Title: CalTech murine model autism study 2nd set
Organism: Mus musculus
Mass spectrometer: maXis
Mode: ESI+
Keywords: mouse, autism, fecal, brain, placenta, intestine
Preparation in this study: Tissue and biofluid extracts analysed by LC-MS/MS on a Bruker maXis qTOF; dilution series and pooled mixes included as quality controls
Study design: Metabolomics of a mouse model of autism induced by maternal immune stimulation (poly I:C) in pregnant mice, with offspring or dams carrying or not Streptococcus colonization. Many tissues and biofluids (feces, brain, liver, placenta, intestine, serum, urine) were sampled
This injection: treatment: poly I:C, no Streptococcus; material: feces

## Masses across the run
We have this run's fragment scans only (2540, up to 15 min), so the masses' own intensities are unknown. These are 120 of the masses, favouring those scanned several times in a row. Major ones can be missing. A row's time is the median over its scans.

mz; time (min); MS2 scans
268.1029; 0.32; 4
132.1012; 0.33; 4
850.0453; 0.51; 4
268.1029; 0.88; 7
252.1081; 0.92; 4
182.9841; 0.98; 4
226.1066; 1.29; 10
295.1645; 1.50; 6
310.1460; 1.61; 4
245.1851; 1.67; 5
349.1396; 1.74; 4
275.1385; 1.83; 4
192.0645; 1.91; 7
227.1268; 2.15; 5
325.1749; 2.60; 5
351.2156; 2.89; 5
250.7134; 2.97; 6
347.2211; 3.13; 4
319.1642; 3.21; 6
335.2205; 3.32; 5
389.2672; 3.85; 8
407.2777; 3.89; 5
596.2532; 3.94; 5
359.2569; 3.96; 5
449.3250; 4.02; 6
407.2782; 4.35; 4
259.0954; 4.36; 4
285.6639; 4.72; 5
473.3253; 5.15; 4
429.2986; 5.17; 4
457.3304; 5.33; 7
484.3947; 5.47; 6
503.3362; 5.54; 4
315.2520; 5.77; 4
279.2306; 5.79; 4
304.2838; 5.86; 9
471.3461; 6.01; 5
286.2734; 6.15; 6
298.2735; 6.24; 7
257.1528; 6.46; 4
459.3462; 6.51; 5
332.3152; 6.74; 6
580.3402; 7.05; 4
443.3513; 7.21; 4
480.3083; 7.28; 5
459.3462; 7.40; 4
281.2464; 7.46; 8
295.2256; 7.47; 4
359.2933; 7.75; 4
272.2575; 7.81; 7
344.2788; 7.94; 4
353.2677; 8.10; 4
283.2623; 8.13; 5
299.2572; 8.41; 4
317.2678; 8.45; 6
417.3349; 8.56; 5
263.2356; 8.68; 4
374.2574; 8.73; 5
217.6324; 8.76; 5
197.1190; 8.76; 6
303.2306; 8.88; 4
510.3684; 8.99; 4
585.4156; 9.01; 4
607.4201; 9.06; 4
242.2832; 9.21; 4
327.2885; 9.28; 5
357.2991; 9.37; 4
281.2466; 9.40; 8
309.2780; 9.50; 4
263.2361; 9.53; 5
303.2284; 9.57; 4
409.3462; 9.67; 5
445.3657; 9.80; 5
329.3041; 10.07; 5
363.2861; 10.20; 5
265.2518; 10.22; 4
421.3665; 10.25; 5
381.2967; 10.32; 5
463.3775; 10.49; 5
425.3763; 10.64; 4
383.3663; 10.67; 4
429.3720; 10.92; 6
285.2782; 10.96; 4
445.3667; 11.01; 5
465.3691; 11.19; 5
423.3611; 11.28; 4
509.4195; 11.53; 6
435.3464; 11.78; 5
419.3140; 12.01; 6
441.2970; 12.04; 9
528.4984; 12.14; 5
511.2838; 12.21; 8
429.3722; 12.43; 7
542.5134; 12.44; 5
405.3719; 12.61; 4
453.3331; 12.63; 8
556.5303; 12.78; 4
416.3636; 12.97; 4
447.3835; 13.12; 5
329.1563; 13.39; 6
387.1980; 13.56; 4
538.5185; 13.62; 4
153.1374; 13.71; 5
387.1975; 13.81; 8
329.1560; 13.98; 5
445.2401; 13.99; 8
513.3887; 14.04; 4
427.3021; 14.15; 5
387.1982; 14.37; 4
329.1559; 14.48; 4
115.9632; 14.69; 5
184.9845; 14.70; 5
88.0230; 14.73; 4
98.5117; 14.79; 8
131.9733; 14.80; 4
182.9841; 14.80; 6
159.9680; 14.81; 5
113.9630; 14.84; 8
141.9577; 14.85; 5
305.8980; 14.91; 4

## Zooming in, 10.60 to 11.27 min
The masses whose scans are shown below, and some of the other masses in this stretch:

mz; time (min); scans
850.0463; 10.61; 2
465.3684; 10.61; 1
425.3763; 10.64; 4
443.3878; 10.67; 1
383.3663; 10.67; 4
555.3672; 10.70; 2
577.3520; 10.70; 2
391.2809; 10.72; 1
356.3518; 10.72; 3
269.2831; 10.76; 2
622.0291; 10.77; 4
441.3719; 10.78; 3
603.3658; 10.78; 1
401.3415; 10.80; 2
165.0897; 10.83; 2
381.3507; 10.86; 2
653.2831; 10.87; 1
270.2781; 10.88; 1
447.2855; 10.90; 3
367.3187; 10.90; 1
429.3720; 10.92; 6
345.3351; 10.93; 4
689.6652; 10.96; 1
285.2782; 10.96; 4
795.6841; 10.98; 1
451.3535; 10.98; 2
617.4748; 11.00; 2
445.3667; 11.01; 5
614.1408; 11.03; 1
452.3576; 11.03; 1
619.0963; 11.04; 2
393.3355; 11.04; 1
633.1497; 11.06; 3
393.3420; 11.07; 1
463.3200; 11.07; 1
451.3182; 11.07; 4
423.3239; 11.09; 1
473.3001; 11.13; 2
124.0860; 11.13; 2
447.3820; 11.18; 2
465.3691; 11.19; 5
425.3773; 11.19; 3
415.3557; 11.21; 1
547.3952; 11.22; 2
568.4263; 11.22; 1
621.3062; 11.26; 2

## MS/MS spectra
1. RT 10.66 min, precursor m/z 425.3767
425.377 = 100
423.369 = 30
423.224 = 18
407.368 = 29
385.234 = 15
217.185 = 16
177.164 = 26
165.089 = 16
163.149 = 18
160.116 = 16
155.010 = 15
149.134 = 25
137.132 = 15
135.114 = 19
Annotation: Ion formula probably C30H49O+.

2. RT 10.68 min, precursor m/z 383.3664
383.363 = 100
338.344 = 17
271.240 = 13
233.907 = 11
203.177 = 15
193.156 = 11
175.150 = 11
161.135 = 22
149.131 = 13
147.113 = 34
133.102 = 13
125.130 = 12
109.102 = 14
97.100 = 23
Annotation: Precursor loses CH3NO to 338.344. Low-mass fragments fit 97.100 C7H13+.

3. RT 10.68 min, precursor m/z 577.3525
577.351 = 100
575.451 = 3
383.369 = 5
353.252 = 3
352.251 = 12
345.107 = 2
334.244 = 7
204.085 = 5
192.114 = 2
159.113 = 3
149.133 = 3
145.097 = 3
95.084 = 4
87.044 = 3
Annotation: Low-mass fragments fit 145.097 C6H13N2O2+, 87.044 C4H7O2+.

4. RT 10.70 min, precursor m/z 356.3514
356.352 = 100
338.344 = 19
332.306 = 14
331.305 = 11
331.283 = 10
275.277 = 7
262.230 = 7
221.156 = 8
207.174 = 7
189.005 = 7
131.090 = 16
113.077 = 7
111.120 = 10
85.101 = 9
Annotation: Ion formula probably C22H46NO2+.

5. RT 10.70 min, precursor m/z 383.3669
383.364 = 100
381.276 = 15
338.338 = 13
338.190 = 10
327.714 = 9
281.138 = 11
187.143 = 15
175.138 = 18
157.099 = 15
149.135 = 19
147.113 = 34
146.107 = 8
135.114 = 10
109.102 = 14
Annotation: Ion formula probably C28H47+. This scan alone may not settle the call. Much of the strong signal is not assigned to this ion.

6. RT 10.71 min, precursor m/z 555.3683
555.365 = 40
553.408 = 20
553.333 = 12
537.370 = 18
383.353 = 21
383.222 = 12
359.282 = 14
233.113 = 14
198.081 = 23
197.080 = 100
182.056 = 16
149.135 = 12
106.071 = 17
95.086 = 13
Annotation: Unassigned.

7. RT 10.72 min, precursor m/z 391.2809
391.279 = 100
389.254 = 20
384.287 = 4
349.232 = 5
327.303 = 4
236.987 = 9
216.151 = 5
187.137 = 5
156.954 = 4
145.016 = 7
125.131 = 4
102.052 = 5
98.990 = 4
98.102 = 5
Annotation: Precursor loses C3H6 to 349.232. Low-mass fragments fit 125.131 C9H17+.

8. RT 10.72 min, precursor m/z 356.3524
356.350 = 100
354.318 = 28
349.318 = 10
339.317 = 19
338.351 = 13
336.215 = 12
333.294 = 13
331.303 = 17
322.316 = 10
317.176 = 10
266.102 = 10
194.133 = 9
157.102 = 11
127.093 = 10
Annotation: Ion formula probably C22H46NO2+. This scan alone may not settle the call. Much of the strong signal is not assigned to this ion.

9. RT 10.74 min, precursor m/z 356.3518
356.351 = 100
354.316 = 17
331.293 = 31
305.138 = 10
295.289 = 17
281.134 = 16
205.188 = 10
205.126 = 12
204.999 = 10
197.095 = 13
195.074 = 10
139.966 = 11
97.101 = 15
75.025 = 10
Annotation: Ion formula probably C22H46NO2+.

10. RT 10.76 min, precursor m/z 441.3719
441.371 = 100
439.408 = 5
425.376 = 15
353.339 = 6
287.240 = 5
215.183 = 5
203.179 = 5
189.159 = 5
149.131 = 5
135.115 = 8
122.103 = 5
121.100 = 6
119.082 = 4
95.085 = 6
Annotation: Composition C30H49O2+; not identified further.

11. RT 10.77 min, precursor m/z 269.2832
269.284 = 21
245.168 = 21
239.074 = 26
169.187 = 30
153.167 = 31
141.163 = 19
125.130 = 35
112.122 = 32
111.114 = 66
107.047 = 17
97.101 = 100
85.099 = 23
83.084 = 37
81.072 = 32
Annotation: Ion formula probably C18H37O+. This scan alone may not settle the call. Much of the strong signal is not assigned to this ion.

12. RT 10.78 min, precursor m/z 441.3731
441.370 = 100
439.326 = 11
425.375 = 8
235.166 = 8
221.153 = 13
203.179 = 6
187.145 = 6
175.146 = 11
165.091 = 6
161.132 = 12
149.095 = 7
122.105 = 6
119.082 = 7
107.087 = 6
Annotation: Ion formula probably C30H49O2+. This scan alone may not settle the call.

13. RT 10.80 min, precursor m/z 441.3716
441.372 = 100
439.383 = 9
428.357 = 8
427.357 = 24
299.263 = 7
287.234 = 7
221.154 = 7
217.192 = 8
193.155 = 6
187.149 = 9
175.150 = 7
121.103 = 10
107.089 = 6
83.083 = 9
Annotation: Ion formula probably C30H49O2+.

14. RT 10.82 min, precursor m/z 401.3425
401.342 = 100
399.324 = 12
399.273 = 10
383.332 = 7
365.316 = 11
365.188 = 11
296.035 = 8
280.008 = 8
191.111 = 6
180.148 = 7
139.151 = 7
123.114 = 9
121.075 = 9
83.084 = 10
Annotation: Ion formula probably C27H45O2+. This scan alone may not settle the call.

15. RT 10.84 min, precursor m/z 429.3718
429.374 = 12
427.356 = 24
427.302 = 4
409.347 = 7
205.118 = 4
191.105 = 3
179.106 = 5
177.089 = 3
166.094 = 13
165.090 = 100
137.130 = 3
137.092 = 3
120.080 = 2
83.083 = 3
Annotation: Composition C29H49O2+; not identified further.
Peak assignments: 165.090 C10H13O2+ | 179.106 C11H15O2+ | 429.374 C29H49O2+ (precursor)

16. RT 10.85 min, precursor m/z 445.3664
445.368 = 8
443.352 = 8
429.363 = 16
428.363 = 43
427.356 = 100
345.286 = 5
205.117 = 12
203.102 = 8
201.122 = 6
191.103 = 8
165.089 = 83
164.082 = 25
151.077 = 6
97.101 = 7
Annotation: Likely formula C29H48O3 ([M+H]+, ion C29H49O3+). Likely class: Prenol lipids.
Candidates for C29H48O3 [M+H]+, with the chance of each: 4% Cc1c(C)c2c(c(C)c1O)CC(=O)C(C)(CCCC(C)CCCC(C)CCCC(C)C)O2 | 3% Cc1c(C)c2c(c(C)c1O)CCC(C)(CCCC(C)CCCC(C)CCCC(C)C=O)O2 (in silico) | 3% Cc1c(C)c2c(c(C)c1O)CCC(C)(CCCC(C)CCCC(C)CCCC1(C)CO1)O2 (in silico) | 90% not listed
Peak assignments: 97.101 C7H13+ | 164.082 C10H12O2+• | 165.089 C10H13O2+ | 427.356 C29H47O2+ | 428.363 C29H48O2+• | 445.368 C29H49O3+ (precursor)

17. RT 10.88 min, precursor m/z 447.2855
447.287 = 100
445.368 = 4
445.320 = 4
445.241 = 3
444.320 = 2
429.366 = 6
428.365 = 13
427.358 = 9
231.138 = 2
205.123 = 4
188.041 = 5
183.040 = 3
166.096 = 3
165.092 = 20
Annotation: No confident match or formula.

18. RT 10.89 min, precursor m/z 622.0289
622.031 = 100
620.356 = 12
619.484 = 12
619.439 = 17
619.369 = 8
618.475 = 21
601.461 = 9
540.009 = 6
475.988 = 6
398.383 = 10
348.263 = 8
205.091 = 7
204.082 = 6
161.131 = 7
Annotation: Low-mass fragments fit 161.131 C12H17+.

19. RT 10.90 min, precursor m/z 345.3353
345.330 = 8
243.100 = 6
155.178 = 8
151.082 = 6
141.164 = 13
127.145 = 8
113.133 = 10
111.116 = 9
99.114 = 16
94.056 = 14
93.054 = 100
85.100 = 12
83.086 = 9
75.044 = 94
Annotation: Likely the lipid MG O-18:0 (C21H44O3, [M+H]+). This scan alone may not settle the call.
Peak assignments: 75.044 C3H7O2+ | 83.086 C6H11+ | 85.100 C6H13+ | 93.054 C3H9O3+ | 111.116 C8H15+ | 141.164 C10H21+

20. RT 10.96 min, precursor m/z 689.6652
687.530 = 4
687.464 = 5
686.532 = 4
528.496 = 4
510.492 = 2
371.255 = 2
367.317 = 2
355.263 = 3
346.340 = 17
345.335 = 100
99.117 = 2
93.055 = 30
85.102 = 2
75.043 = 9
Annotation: Appears at about the same time as scan 19, and together they fit one molecule, C21H44O3, as [M+H]+ there and [2M+H]+ here. From this scan alone: The ion at 345.335 would be the monomer if this is a proton-bound dimer. Low-mass fragments fit 93.055 C3H9O3+, 75.043 C3H7O2+. Ranked ion formulas (unconfirmed): C46H86N2Na+, score 0.08.

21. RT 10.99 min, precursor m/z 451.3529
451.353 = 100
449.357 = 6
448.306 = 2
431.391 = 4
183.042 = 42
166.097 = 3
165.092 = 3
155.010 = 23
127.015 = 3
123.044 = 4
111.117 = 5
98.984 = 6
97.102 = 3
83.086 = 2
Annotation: Composition C29H48NaO2+; not identified further. Another ion of the same compound would help confirm this.
Peak assignments: 83.086 C6H11+ | 123.044 C7H7O2+ | 127.015 C7H4NaO+ | 183.042 C10H8NaO2+ | 451.353 C29H48NaO2+ (precursor)

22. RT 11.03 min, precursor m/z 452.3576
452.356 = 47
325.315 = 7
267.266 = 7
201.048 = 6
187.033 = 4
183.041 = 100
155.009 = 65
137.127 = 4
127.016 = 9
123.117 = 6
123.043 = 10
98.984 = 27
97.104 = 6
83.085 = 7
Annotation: Low-mass fragments fit 123.043 C7H7O2+, 83.085 C6H11+.

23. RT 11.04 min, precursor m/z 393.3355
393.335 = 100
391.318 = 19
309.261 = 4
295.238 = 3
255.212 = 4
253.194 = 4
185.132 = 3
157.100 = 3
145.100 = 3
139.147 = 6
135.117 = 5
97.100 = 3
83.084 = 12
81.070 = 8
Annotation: Ion formula probably C25H45O3+.

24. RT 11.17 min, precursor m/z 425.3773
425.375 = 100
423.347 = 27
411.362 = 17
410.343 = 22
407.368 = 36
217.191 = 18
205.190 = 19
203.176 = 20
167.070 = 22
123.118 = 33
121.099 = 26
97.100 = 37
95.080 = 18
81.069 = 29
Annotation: Ion formula probably C30H49O+.

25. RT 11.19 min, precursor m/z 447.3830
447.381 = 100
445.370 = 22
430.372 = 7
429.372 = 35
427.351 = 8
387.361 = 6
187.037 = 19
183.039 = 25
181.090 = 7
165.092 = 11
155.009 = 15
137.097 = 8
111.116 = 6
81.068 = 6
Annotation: Likely formula C29H50O3 ([M+H]+, ion C29H51O3+).

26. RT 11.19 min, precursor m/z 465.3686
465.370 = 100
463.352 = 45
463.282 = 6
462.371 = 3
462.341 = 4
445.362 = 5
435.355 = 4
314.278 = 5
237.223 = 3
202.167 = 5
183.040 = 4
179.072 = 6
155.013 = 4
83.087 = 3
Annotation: Ion formula probably C30H50NaO2+. This scan alone may not settle the call.

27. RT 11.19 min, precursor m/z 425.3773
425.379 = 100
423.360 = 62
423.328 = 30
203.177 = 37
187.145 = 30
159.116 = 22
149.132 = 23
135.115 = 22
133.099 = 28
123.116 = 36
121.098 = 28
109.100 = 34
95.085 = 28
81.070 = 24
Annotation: Low-mass fragments fit 159.116 C12H15+, 149.132 C11H17+, 123.116 C9H15+, 95.085 C7H11+, 81.070 C6H9+.

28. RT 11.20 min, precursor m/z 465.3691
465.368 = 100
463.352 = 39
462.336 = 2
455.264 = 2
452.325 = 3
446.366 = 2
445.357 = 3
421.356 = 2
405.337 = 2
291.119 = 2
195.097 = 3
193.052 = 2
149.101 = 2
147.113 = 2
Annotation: Composition C30H50NaO2+; not identified further. Another ion of the same compound would help confirm this.

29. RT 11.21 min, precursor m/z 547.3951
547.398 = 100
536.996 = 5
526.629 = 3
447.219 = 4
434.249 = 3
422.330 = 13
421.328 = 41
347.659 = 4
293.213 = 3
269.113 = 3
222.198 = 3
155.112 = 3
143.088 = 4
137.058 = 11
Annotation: No annotation.

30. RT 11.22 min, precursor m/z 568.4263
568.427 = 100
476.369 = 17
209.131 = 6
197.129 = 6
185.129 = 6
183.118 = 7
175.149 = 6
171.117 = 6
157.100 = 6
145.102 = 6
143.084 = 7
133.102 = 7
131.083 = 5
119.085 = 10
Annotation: Low-mass fragments fit 171.117 C13H15+, 157.100 C12H13+, 143.084 C11H11+, 119.085 C9H11+.

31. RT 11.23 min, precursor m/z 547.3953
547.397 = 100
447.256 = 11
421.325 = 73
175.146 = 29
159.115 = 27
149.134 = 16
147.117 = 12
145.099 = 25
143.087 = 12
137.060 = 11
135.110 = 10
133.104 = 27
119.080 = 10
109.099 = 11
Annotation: Ion formula probably C31H56NaO6+.

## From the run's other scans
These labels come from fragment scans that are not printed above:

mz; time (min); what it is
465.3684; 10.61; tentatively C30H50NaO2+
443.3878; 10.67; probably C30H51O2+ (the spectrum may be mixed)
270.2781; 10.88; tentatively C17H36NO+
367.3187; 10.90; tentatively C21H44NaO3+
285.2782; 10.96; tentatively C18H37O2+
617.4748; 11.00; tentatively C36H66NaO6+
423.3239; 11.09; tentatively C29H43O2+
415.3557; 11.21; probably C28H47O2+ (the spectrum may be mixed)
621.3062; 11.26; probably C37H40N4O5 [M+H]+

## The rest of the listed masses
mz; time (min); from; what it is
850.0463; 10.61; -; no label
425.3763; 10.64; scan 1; tentatively C30H49O+
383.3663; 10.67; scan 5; tentatively C28H47+ (the spectrum may be mixed)
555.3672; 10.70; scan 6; no label
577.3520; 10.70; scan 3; no label
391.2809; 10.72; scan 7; no label
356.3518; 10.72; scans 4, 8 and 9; tentatively C22H46NO2+
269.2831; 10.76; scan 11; tentatively C18H37O+ (the spectrum may be mixed)
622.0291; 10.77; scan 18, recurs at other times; no label (perhaps background, or a peak's tail)
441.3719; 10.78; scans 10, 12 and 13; probably C30H49O2+
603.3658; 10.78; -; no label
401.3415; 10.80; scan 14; tentatively C27H45O2+
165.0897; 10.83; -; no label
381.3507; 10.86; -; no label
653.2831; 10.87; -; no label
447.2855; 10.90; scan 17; no label
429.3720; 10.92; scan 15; C29H49O2+
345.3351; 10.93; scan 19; likely MG O-18:0, C21H44O3 [M+H]+
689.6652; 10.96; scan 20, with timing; probably [2M+H]+ of the molecule that gives 345.3351 (likely MG O-18:0)
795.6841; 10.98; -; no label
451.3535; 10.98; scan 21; probably C29H48NaO2+
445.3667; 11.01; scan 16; probably C29H48O3 [M+H]+
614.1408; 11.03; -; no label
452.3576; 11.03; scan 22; no label
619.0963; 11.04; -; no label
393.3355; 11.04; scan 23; tentatively C25H45O3+
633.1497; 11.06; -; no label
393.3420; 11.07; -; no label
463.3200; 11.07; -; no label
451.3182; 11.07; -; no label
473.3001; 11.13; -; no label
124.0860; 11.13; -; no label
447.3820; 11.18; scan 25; probably C29H50O3 [M+H]+
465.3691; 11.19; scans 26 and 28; tentatively C30H50NaO2+
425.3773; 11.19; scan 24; tentatively C30H49O+
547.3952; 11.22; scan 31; tentatively C31H56NaO6+
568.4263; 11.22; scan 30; no label

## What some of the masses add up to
- At 10.93 min, 2 masses probably come from one molecule, likely MG O-18:0 (C21H44O3): 345.3351 [M+H]+ and 689.6652 [2M+H]+.